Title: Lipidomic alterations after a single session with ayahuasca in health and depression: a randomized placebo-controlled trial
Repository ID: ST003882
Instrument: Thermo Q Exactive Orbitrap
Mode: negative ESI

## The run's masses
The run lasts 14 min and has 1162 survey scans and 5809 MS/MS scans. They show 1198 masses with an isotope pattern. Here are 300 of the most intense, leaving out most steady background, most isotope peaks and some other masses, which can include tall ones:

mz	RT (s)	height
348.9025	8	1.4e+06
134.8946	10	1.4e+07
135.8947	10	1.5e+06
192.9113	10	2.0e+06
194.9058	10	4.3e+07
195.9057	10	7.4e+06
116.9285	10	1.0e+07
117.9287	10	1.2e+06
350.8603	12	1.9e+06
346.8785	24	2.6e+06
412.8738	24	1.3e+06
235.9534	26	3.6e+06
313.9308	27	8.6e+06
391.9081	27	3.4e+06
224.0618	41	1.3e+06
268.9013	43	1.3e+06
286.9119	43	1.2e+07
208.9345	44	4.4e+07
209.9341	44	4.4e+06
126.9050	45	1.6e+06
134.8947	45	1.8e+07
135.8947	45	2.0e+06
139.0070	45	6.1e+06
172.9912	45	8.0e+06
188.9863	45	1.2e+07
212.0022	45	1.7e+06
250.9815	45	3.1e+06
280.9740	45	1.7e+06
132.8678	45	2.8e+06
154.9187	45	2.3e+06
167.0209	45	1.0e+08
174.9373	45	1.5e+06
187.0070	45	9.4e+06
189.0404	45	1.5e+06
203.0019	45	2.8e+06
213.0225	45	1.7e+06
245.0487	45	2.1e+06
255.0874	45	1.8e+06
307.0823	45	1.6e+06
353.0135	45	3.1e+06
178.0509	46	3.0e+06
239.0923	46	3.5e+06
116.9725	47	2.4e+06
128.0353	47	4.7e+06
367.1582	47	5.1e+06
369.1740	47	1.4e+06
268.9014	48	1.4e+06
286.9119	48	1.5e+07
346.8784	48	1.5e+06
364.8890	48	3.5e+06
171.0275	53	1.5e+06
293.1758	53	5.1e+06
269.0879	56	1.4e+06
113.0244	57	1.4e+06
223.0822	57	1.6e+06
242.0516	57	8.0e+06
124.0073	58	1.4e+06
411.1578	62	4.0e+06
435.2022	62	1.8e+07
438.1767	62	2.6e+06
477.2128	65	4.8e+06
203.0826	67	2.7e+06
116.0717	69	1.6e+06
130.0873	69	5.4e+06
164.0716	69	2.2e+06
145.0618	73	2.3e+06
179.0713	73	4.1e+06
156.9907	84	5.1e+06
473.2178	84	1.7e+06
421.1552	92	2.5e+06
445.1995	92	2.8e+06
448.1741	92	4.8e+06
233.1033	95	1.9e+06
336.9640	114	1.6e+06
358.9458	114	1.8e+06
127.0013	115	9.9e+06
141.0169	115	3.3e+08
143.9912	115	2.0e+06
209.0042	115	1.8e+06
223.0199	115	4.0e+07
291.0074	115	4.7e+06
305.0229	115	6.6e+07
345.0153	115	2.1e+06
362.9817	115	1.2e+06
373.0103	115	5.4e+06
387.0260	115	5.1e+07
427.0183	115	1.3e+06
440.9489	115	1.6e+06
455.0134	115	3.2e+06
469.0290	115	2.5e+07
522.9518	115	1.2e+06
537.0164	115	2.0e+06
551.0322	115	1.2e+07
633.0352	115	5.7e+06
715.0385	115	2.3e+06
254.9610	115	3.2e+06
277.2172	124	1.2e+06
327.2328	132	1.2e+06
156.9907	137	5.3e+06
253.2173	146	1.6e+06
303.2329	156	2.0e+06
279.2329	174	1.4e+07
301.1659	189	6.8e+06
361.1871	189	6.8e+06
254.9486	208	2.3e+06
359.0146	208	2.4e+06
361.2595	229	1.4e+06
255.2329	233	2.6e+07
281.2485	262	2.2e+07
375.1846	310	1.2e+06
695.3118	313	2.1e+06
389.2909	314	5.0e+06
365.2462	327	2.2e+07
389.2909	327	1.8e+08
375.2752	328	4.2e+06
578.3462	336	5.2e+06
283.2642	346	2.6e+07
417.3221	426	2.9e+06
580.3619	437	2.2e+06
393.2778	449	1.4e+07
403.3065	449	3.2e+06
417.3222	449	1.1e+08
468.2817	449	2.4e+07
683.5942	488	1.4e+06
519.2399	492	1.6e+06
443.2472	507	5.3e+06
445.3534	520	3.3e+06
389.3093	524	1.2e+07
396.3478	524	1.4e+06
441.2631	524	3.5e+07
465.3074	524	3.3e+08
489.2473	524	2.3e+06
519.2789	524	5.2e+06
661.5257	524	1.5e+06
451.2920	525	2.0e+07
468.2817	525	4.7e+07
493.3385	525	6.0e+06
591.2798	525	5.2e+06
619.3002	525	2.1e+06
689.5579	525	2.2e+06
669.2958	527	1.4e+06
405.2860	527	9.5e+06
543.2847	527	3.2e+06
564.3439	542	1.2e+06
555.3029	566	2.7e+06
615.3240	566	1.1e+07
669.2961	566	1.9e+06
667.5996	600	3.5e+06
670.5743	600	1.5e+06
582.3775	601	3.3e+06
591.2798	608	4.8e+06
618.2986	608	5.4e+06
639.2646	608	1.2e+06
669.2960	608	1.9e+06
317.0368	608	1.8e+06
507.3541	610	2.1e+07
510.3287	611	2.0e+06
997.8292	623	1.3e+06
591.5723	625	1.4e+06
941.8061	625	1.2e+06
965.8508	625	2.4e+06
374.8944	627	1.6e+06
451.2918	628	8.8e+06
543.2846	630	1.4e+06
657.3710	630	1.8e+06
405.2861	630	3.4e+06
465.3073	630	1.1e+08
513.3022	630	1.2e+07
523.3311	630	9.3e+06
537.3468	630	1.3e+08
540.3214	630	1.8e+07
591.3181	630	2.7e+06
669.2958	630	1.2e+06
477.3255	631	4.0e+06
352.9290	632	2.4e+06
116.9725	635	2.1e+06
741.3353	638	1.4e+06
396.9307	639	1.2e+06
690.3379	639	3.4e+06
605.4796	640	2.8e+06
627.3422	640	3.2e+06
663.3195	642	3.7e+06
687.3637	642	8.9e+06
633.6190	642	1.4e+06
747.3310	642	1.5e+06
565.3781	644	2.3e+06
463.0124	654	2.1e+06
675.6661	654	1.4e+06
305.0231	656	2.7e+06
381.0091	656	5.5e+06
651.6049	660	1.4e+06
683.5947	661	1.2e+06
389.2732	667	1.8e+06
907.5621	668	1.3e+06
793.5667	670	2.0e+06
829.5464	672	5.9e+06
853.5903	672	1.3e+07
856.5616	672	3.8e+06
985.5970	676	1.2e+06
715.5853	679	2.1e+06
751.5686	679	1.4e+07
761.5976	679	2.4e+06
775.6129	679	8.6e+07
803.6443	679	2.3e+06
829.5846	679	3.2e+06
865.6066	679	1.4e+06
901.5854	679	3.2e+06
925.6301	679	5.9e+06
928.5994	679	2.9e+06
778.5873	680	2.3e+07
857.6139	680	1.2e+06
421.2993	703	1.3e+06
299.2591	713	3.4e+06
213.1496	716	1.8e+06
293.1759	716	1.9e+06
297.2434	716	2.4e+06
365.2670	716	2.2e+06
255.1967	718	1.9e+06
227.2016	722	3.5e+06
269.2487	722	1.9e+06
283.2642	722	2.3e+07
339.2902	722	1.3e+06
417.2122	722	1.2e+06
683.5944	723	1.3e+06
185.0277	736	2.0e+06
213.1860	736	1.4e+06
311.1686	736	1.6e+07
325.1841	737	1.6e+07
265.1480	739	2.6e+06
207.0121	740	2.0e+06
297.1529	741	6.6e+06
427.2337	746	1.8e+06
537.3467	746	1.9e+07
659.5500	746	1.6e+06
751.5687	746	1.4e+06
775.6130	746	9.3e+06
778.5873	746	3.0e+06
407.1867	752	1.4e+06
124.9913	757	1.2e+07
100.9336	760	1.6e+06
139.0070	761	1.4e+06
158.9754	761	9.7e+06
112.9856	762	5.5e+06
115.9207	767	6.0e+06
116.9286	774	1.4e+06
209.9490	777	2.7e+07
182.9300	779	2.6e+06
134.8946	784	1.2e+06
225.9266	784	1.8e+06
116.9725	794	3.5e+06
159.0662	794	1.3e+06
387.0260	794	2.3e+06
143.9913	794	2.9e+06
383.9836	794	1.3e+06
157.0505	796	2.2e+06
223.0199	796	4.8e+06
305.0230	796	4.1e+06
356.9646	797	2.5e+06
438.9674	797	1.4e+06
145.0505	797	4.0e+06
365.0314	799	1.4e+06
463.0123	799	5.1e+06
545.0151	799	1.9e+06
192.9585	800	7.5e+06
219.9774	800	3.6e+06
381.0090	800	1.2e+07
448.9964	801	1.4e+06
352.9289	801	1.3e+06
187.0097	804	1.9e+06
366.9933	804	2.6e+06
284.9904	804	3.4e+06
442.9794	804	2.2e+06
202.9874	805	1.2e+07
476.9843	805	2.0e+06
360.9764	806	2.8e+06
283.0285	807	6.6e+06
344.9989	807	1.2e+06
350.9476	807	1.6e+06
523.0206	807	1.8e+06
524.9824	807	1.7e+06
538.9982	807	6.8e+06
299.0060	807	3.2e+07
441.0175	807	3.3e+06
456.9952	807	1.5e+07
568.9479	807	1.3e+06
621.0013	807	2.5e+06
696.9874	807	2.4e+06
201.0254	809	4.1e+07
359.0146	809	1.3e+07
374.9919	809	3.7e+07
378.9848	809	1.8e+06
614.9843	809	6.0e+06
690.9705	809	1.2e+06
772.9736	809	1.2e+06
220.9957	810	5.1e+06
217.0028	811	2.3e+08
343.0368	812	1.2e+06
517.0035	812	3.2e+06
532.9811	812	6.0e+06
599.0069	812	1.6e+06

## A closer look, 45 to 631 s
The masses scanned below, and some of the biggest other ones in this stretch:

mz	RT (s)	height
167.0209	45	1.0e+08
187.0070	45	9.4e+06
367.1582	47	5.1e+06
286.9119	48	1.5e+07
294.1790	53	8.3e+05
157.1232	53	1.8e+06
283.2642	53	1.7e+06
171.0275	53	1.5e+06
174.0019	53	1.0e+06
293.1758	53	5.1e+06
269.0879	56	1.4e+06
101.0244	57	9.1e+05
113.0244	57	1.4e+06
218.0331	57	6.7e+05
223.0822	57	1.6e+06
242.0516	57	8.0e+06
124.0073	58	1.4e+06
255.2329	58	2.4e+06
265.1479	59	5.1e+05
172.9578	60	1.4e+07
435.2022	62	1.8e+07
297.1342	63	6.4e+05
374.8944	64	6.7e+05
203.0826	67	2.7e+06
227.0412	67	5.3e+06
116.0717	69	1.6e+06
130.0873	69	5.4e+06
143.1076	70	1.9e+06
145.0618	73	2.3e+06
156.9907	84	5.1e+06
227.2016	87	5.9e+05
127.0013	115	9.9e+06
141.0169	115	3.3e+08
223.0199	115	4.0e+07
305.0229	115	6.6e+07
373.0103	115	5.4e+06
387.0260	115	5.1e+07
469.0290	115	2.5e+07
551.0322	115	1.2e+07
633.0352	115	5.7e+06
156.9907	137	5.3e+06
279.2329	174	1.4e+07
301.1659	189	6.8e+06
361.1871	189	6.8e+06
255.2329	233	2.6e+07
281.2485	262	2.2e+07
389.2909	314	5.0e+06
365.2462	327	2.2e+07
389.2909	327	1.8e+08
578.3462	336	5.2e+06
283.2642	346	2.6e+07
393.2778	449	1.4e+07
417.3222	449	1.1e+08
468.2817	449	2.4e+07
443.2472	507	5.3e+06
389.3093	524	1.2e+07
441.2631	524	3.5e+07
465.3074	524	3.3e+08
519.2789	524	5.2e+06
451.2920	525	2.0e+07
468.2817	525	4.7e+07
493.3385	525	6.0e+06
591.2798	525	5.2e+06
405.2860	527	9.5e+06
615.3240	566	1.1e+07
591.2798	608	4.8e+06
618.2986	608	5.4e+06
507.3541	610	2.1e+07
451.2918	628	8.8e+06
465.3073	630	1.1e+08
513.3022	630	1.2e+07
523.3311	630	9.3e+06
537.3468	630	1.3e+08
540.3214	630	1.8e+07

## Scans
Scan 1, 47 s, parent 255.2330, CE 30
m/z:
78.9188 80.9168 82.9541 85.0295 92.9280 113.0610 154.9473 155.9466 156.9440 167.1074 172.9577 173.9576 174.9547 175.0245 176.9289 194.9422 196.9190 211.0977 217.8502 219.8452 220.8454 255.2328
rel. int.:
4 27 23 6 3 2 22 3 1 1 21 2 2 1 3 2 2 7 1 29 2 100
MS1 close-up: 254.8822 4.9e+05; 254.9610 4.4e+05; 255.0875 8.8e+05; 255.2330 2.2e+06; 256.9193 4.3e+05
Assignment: Assigned ions: 113.0610 C6H9O2-, 85.0295 C4H5O2-. C16H31O2-; most likely C16H32O2 as [M-H]-. No structure assigned. Some main peaks are unassigned, so the spectrum may be mixed. The spectrum may be mixed.

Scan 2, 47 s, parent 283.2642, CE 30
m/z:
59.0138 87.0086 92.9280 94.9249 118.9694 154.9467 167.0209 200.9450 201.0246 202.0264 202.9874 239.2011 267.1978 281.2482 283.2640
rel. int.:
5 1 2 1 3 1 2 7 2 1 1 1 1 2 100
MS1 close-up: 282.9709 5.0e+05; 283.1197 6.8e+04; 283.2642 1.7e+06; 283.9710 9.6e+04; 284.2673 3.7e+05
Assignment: Assigned ions: 239.2011 C15H27O2-, 59.0138 C2H3O2-. C18H35O2-; most likely C18H36O2 as [M-H]-. No structure assigned.

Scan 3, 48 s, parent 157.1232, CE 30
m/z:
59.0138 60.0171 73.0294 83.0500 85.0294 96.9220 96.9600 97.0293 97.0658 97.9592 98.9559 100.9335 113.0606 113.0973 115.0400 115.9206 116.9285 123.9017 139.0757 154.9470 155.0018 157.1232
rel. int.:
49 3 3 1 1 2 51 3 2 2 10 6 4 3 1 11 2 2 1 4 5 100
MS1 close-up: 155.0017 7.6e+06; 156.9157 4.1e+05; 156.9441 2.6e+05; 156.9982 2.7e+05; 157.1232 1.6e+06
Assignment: Assigned product ions: 113.0973 C7H13O-, 113.0606 C6H9O2-, 59.0138 C2H3O2-. Best ion formula, uncertain: C9H17O2-. The spectrum may be mixed.

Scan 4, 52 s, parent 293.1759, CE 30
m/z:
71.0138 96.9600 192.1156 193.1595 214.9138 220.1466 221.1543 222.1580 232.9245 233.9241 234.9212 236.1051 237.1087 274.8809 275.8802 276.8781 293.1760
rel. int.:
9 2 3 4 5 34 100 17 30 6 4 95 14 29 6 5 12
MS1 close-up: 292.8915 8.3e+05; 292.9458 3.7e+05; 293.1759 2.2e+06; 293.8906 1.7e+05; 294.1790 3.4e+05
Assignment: Tentative formulas, best first: C17H25O4- 0.86. Under C17H25O4-: peaks explained: 221.1543 C14H21O2-, 71.0138 C3H3O2-. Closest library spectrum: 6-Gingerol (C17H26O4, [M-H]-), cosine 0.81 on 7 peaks; too weak to name it.

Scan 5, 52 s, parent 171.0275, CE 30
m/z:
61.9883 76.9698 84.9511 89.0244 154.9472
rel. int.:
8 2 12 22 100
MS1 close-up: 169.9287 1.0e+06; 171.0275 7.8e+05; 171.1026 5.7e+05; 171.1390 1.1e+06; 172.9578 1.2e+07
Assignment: Likely inorganic or metal-containing ion. The spectrum may be mixed.

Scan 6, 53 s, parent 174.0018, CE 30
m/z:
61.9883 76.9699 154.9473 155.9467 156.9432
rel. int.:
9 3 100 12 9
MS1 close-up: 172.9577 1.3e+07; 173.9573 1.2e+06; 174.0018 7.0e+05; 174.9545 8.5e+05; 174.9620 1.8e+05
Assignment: Likely inorganic or metal-containing ion. The spectrum may be mixed.

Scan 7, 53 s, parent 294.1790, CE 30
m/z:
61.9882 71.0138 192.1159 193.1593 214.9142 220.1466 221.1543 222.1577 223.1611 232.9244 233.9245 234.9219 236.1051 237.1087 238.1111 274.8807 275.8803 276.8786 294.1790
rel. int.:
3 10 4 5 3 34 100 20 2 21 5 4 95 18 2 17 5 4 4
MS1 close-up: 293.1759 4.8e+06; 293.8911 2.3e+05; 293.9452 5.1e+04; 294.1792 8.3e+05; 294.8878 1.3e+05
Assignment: [M-H]- of C17H26O4; best candidate, uncertain: CC(C)(C)C1=CC(O)(CCC(=O)O)C=C(C(C)(C)C)C1=O. What was isolated is the M+1 isotope of that ion.

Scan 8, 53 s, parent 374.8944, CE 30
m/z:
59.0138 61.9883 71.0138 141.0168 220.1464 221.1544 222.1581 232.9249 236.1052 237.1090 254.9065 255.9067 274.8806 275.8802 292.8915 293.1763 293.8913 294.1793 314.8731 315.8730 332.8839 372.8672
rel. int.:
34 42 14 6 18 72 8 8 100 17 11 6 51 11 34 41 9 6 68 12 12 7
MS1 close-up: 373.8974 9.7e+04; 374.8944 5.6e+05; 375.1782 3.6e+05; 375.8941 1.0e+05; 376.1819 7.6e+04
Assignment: Likely inorganic or metal-containing ion. This scan alone may not settle the call.

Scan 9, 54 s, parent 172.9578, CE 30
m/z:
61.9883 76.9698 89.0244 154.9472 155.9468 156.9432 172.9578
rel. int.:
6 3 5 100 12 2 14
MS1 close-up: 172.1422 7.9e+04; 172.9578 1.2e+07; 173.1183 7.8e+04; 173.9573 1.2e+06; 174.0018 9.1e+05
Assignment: Mass differences fit H2O to 154.9472. Tentative formulas, best first: C5H2ClN2OS- 0.33.

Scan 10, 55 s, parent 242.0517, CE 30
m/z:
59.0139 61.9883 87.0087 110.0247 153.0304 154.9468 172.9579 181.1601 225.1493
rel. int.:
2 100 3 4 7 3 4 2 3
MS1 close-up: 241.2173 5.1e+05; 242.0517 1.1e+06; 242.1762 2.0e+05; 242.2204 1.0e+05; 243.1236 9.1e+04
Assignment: Mass differences fit C6H12O6 to 61.9883. Best ion formula, uncertain: C6H12NO9-. The call may need more than this one scan.

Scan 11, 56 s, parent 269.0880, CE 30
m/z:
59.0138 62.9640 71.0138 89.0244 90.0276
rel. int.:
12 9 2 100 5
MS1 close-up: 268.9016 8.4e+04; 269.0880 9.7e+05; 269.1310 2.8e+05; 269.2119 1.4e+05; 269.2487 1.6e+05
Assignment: Peaks explained: 89.0244 C3H5O3-, 59.0138 C2H3O2-. Ion formula C9H17O9-; adduct and structure open.

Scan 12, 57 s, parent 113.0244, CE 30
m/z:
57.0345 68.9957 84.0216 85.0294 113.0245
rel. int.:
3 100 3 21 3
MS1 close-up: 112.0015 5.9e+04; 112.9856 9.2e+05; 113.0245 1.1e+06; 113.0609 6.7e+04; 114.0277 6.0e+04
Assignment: Mass differences fit CO to 85.0294. C5H5O3-; most likely C5H6O3 as [M-H]-. No structure assigned. Some main peaks are unassigned, so the spectrum may be mixed.

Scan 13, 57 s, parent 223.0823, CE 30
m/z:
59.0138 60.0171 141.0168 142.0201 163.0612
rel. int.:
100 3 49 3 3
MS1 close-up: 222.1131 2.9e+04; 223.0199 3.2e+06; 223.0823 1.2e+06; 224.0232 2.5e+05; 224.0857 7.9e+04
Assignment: Ion formula C8H15O7-; adduct and structure open.
Structure candidates for C6H12O5 [M+CH3COO]-, most likely first:
- Rhamnose, CC1OC(O)C(O)C(O)C1O, p=0.48
- 1,5-anhydro-glucitol, OCC1OCC(O)C(O)C1O, p=0.08
- not listed, p=0.44

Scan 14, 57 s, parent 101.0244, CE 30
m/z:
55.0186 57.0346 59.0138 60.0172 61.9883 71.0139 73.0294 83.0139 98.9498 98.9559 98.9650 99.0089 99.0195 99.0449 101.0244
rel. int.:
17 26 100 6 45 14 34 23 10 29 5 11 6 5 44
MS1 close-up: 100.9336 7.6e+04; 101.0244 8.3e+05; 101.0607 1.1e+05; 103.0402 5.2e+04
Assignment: Assigned product ions: 73.0294 C3H5O2-, 59.0138 C2H3O2-, 57.0346 C3H5O-. Ion formula C4H5O3-; adduct and structure open.

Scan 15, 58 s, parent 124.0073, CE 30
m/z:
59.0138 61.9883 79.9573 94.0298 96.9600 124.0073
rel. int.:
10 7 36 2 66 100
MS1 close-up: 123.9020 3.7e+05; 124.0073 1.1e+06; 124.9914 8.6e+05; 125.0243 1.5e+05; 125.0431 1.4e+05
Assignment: Ion formula C2H6NO3S-; adduct and structure open.

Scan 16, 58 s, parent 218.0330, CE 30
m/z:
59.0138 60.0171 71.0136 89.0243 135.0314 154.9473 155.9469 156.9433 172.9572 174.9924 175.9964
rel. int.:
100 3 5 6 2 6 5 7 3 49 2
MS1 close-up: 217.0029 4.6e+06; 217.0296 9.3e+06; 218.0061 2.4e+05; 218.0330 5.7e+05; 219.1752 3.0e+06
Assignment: Small ions: 89.0243 C3H5O3-, 59.0138 C2H3O2-.

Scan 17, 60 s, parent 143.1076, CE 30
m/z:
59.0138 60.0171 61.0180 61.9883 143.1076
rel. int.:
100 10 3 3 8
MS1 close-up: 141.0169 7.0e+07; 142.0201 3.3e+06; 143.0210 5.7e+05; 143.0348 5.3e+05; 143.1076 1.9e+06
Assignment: C8H15O2-; most likely C8H16O2 as [M-H]-. No structure assigned.
Structure candidates for C8H16O2 [M-H]-, most likely first:
- Hexyl acetate, CCCCCCOC(C)=O, p=0.26
- not listed, p=0.74

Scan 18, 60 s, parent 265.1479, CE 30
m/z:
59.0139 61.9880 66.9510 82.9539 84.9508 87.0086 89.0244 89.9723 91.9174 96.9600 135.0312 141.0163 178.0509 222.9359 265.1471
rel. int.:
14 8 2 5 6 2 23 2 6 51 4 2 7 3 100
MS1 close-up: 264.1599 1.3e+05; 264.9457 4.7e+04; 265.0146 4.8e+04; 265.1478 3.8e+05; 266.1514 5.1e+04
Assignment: Fragments: 96.9600 HO4S-, 89.0244 C3H5O3-, 87.0086 C3H3O3-, 59.0139 C2H3O2-. Ion formula C12H25O4S-; adduct and structure open. Class: Organic sulfuric acids and derivatives.

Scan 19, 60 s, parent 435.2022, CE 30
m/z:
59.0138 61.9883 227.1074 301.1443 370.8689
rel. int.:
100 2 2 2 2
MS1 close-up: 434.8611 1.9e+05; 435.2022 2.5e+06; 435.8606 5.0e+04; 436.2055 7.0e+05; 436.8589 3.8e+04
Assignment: Ion formula C23H31O8-; adduct and structure open.

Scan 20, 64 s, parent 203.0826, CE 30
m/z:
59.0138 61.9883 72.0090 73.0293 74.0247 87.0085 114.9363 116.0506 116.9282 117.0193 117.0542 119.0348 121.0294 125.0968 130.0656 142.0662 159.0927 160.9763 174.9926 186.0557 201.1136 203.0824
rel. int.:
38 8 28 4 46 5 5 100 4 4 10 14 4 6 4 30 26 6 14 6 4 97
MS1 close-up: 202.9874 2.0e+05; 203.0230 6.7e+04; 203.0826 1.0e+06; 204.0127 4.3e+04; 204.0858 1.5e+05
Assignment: Characteristic ions: 74.0247 glycinate. C11H12N2O2, [M-H]-: Tryptophan or an isomer (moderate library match). NC(Cc1c[nH]c2ccccc12)C(=O)O

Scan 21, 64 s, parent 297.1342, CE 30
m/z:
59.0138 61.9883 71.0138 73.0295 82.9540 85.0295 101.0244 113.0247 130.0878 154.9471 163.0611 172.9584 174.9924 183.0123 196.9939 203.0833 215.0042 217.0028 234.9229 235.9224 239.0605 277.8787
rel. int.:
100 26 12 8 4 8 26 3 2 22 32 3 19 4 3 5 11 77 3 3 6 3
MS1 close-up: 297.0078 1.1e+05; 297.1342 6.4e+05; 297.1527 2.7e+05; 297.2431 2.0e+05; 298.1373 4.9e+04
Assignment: Assigned product ions: 163.0611 C6H11O5-, 59.0138 C2H3O2-. Ion formula C15H21O6-; adduct and structure open.

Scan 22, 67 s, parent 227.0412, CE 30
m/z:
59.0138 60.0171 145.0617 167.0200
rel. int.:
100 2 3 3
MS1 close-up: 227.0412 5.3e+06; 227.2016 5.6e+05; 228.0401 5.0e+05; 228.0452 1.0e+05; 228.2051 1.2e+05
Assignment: Formula only (level 4): C6H12O9, [M-H]-.

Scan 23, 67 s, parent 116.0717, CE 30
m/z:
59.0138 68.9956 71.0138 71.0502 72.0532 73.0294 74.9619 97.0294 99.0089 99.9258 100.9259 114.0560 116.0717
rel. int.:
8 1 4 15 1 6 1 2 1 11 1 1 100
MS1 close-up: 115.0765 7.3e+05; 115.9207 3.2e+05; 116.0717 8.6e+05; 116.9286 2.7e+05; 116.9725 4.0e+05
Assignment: Fragments: 73.0294 C3H5O2-, 71.0502 C4H7O-, 71.0138 C3H3O2-, 59.0138 C2H3O2-. C5H10NO2-; most likely C5H11NO2 as [M-H]-. No structure assigned.

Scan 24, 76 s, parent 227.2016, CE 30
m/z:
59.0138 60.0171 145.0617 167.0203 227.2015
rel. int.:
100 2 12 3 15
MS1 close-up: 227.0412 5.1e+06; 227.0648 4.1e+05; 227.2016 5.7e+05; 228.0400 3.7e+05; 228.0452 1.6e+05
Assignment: C14H27O2-; most likely C14H28O2 as [M-H]-. No structure assigned. Class: Fatty Acyls.
Structure candidates for C14H28O2 [M-H]-, most likely first:
- Dodecyl acetate, CCCCCCCCCCCCOC(C)=O, p=0.45
- not listed, p=0.55

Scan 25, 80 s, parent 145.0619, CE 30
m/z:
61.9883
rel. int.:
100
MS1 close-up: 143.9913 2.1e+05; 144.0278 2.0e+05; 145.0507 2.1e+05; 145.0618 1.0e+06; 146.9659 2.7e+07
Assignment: Ion formula C5H9N2O3-; adduct and structure open.

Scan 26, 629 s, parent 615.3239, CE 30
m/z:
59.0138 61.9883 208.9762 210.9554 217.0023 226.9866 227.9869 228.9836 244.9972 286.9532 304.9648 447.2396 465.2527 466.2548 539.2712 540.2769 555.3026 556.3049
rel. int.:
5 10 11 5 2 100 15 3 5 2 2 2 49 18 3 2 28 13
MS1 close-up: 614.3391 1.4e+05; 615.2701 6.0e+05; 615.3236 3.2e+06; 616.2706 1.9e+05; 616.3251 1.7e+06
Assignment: Mass differences fit C2H4O2 to 555.3026. Small ions: 59.0138 C2H3O2-.

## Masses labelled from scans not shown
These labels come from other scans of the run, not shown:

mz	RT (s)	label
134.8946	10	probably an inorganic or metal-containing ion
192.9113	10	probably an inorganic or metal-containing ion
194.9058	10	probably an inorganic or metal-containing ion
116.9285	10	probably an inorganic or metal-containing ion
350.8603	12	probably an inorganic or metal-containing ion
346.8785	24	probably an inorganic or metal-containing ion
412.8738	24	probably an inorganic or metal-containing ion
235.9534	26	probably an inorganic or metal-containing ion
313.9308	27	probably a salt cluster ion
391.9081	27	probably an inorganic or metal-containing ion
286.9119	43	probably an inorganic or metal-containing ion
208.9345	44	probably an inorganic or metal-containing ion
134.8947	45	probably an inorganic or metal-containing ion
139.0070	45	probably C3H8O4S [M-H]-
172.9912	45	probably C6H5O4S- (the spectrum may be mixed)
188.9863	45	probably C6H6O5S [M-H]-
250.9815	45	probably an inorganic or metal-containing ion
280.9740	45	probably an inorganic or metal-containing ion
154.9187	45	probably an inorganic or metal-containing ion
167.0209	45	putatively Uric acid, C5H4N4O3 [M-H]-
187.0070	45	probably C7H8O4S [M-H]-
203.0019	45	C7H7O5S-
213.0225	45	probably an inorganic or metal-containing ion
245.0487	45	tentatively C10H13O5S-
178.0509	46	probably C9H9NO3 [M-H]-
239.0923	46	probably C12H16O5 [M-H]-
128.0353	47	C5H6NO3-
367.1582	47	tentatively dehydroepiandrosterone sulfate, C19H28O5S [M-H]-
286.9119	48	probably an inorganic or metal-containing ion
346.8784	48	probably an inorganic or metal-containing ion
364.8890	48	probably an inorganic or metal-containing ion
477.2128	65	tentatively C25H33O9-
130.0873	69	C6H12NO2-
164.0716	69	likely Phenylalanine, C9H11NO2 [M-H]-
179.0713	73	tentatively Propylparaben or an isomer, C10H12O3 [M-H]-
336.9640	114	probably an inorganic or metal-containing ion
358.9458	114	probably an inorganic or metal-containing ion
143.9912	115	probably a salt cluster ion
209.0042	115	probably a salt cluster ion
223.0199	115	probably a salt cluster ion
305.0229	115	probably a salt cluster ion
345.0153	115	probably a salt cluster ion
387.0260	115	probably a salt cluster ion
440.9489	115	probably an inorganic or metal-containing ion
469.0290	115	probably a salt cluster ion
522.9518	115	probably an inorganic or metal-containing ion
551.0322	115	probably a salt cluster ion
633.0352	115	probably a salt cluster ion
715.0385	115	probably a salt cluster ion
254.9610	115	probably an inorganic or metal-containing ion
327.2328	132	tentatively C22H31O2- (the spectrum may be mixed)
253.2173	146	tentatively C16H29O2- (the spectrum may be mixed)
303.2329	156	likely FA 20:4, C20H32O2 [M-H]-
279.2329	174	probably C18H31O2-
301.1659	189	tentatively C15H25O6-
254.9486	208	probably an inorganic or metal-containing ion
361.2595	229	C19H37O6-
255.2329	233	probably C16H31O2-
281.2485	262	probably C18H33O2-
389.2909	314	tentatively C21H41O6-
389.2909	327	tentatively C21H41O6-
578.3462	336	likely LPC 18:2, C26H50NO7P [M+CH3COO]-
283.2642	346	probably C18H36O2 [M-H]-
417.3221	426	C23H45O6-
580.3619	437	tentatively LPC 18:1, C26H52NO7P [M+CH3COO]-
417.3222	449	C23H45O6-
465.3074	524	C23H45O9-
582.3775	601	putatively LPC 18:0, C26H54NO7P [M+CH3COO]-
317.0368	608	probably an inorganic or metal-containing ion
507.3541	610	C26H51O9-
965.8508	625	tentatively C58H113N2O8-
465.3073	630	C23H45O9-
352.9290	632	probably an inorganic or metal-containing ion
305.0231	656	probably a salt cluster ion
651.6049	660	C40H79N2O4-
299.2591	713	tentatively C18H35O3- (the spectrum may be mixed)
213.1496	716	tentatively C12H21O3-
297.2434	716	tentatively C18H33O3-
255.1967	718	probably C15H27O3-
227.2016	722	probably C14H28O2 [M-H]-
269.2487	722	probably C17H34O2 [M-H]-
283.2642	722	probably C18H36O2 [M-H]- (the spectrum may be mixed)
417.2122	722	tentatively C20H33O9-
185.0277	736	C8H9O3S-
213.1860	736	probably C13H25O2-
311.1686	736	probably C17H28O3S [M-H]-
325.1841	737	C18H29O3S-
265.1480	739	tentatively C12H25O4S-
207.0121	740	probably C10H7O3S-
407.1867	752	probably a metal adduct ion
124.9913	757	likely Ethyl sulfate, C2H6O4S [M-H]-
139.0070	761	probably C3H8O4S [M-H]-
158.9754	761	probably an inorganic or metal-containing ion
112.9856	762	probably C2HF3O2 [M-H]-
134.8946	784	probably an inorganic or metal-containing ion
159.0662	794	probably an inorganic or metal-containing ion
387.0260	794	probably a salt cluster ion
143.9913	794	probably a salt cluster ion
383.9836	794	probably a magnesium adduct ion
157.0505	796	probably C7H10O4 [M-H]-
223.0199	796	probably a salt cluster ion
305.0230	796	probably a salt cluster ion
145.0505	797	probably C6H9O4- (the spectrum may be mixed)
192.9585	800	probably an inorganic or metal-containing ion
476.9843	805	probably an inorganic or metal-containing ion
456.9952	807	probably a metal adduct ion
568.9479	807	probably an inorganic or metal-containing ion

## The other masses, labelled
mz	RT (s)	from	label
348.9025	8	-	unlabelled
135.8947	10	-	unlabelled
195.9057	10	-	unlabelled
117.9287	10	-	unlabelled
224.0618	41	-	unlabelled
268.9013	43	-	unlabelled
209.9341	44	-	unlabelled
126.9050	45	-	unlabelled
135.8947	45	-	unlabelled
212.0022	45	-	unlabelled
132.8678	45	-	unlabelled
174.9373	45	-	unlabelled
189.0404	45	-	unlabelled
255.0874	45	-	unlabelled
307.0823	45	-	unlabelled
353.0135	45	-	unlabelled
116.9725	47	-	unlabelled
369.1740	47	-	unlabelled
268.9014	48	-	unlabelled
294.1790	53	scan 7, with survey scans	probably an isotope peak of 293.1758
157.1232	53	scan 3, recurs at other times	tentatively C9H17O2- (the spectrum may be mixed) (perhaps background, or a peak's tail)
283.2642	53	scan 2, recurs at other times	probably C18H36O2 [M-H]- (perhaps background, or a peak's tail)
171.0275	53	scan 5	probably an inorganic or metal-containing ion
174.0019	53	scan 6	probably an inorganic or metal-containing ion
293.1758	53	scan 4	unlabelled
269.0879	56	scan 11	C9H17O9-
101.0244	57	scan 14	C4H5O3-
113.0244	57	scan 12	probably C5H6O3 [M-H]- (the spectrum may be mixed)
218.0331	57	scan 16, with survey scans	probably an isotope peak of 215.0328
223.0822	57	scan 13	C8H15O7-
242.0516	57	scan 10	tentatively C6H12NO9-
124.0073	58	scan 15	probably C2H6NO3S-
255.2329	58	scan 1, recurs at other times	probably C16H32O2 [M-H]- (the spectrum may be mixed) (perhaps background, or a peak's tail)
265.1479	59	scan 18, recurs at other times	C12H25O4S- (perhaps background, or a peak's tail)
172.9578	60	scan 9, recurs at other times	unlabelled (perhaps background, or a peak's tail)
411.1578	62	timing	probably [M+Cl]- of the molecule that gives 435.2022 (C21H28O6)
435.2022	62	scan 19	C23H31O8-, which with 411.1578 and 438.1767 fits [M+CH3COO]- of C21H28O6
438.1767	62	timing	probably [M+NO3]- of the molecule that gives 435.2022 (C21H28O6)
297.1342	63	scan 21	C15H21O6-
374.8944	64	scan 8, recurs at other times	probably an inorganic or metal-containing ion (perhaps background, or a peak's tail)
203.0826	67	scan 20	tentatively Tryptophan or an isomer, C11H12N2O2 [M-H]-
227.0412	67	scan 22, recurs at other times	probably C6H12O9 [M-H]- (perhaps background, or a peak's tail)
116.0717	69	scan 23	probably C5H11NO2 [M-H]-
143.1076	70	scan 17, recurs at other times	probably C8H16O2 [M-H]- (perhaps background, or a peak's tail)
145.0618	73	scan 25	C5H9N2O3-
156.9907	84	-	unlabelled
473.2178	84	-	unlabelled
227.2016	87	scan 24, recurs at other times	probably C14H28O2 [M-H]- (perhaps background, or a peak's tail)
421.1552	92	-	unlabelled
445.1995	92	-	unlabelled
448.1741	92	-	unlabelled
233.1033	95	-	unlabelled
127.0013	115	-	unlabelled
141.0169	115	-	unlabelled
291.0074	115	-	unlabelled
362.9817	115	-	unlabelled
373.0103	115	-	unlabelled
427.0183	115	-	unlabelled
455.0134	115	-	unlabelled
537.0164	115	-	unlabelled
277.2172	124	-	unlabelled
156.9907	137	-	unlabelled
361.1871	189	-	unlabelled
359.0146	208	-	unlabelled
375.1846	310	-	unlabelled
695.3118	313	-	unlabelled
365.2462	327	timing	probably [M+Cl]- of the molecule that gives 389.2909 (tentatively C19H38O4)
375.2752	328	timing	probably [M+HCOO]- of the molecule that gives 389.2909 (tentatively C19H38O4)
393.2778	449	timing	probably [M+Cl]- of the molecule that gives 417.3222 (C21H42O4)
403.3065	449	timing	probably [M+HCOO]- of the molecule that gives 417.3222 (C21H42O4)
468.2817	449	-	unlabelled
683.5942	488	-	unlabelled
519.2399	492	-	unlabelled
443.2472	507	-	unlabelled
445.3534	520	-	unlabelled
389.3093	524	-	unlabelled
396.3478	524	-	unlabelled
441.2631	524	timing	probably [M+Cl]- of the molecule that gives 465.3074 (C21H42O7)
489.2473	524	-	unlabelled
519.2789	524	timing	probably [M+CF3COO]- of the molecule that gives 465.3074 (C21H42O7)
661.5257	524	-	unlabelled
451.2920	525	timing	probably [M+HCOO]- of the molecule that gives 465.3074 (C21H42O7)
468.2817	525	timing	probably [M+NO3]- of the molecule that gives 465.3074 (C21H42O7)
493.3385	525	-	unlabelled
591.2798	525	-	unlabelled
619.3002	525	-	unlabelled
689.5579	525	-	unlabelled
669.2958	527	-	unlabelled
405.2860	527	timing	probably [M-H]- of the molecule that gives 465.3074 (C21H42O7)
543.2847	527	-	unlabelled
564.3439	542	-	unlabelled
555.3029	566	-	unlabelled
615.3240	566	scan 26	unlabelled
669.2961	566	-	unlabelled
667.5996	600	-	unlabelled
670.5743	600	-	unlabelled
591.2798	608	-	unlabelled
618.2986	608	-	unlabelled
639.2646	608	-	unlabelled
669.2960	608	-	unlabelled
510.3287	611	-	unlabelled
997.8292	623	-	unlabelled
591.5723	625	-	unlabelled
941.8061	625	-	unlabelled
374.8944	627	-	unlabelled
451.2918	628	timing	probably [M+HCOO]- of the molecule that gives 465.3073 (C21H42O7)
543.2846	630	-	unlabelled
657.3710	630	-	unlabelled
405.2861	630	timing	probably [M-H]- of the molecule that gives 465.3073 (C21H42O7)
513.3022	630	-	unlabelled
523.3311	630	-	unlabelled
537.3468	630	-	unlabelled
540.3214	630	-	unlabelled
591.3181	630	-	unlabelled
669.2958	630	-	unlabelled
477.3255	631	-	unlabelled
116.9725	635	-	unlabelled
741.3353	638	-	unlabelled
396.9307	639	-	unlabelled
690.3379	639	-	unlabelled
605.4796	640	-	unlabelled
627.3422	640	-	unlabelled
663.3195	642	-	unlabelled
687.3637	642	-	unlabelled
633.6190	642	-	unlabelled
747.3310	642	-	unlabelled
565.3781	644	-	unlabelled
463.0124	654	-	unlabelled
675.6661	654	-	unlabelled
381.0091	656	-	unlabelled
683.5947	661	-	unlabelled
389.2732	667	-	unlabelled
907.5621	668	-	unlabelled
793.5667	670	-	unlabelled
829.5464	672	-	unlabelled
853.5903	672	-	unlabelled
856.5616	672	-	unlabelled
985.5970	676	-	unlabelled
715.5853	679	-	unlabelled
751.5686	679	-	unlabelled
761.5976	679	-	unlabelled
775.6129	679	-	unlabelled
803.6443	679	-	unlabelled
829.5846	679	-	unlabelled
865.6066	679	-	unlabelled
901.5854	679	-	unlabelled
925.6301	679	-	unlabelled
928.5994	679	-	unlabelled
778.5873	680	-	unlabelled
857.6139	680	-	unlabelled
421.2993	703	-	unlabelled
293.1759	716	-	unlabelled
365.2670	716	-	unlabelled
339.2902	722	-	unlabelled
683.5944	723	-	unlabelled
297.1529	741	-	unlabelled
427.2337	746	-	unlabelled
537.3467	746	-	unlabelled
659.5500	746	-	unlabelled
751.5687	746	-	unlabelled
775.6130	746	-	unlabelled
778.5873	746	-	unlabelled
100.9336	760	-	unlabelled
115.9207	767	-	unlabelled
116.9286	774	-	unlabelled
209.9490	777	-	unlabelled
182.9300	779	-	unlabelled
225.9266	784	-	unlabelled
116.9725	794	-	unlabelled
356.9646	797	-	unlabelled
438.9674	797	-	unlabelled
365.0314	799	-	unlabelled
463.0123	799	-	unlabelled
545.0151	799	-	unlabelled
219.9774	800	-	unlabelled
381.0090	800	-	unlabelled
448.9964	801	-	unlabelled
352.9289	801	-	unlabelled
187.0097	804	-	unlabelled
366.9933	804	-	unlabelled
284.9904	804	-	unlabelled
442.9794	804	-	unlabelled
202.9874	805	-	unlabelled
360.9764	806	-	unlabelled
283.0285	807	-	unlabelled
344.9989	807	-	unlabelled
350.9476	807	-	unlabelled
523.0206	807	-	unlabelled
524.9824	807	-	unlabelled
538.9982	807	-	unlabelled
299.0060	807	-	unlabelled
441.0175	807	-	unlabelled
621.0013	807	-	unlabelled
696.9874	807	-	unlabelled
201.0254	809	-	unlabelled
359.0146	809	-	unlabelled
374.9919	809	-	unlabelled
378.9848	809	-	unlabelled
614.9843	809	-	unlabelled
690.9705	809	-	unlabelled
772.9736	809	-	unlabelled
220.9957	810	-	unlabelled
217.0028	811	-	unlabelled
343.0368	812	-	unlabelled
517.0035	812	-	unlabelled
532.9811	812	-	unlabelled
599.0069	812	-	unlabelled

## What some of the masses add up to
- At 62 s, 3 masses probably come from one molecule, C21H28O6: 435.2022 [M+CH3COO]-, 411.1578 [M+Cl]- and 438.1767 [M+NO3]-.
- At 327 s, 3 masses probably come from one molecule, C19H38O4: 389.2909 [M+CH3COO]-, 375.2752 [M+HCOO]- and 365.2462 [M+Cl]-.
- At 449 s, 3 masses probably come from one molecule, C21H42O4: 417.3222 [M+CH3COO]-, 403.3065 [M+HCOO]- and 393.2778 [M+Cl]-.
- At 524 s, 6 masses probably come from one molecule, C21H42O7: 465.3074 [M+CH3COO]-, 405.2860 [M-H]-, 451.2920 [M+HCOO]-, 441.2631 [M+Cl]-, 468.2817 [M+NO3]- and 519.2789 [M+CF3COO]-.
- At 630 s, 3 masses probably come from one molecule, C21H42O7: 465.3073 [M+CH3COO]-, 405.2861 [M-H]- and 451.2918 [M+HCOO]-.